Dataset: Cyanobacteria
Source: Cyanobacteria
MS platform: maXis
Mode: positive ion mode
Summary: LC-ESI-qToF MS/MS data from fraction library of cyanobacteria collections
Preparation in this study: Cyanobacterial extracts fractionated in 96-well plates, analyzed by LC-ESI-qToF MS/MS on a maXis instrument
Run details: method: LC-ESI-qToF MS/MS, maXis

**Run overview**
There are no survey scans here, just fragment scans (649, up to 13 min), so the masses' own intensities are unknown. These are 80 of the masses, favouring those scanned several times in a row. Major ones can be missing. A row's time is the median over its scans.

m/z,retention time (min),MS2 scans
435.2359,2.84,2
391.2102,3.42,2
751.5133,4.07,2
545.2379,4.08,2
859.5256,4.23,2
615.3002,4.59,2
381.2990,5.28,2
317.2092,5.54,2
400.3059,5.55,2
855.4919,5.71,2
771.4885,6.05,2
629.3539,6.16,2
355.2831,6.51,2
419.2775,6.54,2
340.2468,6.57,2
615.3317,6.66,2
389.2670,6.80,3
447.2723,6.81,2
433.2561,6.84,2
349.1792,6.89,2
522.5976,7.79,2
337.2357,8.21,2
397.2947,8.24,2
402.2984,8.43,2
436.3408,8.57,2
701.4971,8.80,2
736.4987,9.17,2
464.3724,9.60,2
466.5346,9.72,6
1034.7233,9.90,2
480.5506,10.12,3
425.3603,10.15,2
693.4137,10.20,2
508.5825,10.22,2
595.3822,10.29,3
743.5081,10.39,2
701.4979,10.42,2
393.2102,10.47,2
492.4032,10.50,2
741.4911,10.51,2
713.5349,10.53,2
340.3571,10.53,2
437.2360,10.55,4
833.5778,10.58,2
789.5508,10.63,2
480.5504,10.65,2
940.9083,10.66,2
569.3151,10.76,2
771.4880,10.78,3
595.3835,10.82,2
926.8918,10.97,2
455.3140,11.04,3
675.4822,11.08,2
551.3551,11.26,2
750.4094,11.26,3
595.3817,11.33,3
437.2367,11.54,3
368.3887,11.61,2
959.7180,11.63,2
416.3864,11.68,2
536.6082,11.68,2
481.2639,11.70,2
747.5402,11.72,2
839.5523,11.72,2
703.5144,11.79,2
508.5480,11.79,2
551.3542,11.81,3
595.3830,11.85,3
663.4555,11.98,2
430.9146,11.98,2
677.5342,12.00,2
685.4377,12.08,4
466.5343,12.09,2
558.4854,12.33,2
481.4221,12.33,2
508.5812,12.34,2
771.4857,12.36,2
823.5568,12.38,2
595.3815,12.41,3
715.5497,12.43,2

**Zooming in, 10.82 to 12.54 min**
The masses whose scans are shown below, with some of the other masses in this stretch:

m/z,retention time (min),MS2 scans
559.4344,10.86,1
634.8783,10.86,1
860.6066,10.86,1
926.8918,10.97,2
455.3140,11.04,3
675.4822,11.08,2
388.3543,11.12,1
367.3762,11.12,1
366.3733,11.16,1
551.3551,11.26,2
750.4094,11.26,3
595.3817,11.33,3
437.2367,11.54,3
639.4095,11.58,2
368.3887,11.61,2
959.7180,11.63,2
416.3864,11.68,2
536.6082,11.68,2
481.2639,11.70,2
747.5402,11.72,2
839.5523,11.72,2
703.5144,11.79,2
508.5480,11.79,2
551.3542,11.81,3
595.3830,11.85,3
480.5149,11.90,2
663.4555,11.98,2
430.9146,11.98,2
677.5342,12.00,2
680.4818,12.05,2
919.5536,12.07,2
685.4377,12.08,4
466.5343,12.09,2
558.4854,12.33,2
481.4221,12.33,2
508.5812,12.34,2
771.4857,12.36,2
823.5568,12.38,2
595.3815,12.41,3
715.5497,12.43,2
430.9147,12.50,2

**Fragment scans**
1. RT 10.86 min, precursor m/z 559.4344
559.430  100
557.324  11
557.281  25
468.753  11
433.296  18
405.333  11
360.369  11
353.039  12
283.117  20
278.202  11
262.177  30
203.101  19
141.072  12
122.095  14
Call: Ion formula probably C33H60NaO5+. Another ion of the same compound would help confirm this.

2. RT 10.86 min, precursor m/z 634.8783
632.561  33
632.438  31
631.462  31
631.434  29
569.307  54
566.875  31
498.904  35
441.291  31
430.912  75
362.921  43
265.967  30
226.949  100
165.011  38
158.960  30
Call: Likely salt cluster ion. This scan alone may not settle the call. (p = 0.74)

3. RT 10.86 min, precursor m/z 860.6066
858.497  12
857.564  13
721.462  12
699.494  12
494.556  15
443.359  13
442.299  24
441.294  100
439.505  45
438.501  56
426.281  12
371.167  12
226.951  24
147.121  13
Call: Ion formula probably C52H84NaO8+. The selected precursor is its M+1 isotope peak.

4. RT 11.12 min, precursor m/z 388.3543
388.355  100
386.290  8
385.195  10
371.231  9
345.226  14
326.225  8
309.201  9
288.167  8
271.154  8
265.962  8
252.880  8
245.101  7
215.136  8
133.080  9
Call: Ion formula probably C24H47NNaO+. Another ion of the same compound would help confirm this.

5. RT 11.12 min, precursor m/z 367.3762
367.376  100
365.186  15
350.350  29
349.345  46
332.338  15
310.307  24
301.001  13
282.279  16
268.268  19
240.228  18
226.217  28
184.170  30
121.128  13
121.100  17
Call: Ion formula probably C24H48NO+. The selected precursor is its M+1 isotope peak.

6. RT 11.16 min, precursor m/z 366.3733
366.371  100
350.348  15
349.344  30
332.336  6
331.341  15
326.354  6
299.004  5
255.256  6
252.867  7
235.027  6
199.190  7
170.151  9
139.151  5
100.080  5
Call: Likely the lipid FA 24:1 amide (C24H47NO, [M+H]+).

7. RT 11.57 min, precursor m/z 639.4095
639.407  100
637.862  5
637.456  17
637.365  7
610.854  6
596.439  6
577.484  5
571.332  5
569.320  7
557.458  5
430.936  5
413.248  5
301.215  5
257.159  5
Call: Ion formula probably C33H60NaO10+. This scan alone may not settle the call.

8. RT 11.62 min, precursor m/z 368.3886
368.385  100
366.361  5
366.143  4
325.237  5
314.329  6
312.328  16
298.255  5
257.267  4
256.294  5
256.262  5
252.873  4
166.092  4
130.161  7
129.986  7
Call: Ion formula probably C24H50NO+.

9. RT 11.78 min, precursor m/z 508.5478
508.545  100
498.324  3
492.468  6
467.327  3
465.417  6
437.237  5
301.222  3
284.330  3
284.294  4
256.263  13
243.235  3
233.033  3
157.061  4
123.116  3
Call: Ion formula probably C34H70NO+. This scan alone may not settle the call.

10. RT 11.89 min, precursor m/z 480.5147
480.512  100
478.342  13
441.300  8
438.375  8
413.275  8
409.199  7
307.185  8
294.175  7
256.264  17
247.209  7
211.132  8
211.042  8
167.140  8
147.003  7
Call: Ion formula probably C32H66NO+.

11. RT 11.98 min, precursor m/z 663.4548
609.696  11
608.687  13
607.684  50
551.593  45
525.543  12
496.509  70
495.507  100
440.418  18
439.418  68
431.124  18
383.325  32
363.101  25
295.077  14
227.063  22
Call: The ion is C42H64O4P+. This scan alone may not settle the call.

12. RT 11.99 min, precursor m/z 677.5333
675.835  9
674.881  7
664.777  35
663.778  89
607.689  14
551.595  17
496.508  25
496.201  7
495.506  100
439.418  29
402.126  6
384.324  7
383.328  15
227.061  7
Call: Likely inorganic or metal-containing ion. (p = 0.80)

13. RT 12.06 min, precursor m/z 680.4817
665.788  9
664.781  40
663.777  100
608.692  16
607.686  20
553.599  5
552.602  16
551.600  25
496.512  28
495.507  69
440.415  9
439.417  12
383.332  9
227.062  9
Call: Ion formula probably C42H67NO4P+. This scan alone may not settle the call. Much of the strong signal is not assigned to this ion.

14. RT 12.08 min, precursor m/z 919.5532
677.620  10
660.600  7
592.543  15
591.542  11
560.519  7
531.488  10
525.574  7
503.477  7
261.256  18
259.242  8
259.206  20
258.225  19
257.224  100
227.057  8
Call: Ion formula probably C47H85O13P2+. (p = 0.57).
Peaks: 257.224 = C19H29+; 259.206 = C18H27O+; 259.242 = C19H31+; 261.256 = C19H33+

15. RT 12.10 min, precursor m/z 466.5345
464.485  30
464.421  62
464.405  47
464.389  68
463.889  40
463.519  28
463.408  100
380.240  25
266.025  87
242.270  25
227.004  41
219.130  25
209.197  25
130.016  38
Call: Ion formula probably C32H68N+. This scan alone may not settle the call. Much of the strong signal is not assigned to this ion.

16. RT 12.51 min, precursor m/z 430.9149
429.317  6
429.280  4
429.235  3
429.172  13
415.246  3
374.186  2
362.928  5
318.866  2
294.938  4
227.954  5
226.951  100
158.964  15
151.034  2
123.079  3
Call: Likely salt cluster ion. (p = 0.80)

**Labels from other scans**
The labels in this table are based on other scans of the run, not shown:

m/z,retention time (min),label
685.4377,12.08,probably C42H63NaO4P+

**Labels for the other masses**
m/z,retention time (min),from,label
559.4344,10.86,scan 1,tentatively C33H60NaO5+
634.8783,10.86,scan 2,probably a salt cluster ion
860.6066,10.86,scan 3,perhaps an isotope peak of C52H84NaO8+
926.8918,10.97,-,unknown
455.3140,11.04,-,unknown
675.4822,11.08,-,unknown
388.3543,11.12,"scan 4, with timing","probably [M+Na]+ of the molecule that gives 366.3733 (likely FA 24:1 amide), usually a lab contaminant"
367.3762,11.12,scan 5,perhaps an isotope peak of C24H48NO+
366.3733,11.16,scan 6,"likely FA 24:1 amide, C24H47NO [M+H]+, usually a lab contaminant"
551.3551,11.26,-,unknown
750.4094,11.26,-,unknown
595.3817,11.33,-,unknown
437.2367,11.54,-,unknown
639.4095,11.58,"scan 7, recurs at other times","tentatively C33H60NaO10+ (perhaps background, or a peak's tail)"
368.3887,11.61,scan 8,tentatively C24H50NO+
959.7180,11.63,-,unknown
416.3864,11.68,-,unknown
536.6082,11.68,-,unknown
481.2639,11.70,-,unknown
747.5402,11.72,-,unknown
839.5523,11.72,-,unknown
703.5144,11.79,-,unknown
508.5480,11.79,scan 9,tentatively C34H70NO+
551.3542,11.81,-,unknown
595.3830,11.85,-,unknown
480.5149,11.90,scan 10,tentatively C32H66NO+
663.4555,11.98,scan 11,probably C42H64O4P+
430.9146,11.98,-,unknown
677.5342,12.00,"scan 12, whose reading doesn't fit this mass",unknown
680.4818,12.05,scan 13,tentatively C42H67NO4P+ (the spectrum may be mixed)
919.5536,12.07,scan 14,tentatively C47H85O13P2+
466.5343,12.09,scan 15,tentatively C32H68N+ (the spectrum may be mixed)
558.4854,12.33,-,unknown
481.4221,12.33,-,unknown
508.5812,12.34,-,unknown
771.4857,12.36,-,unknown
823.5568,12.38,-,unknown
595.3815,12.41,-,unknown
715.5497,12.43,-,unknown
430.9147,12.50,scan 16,probably a salt cluster ion

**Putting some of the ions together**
- At 11.16 min, 2 masses probably come from one molecule, likely FA 24:1 amide (C24H47NO), usually a lab contaminant: 366.3733 [M+H]+ and 388.3543 [M+Na]+.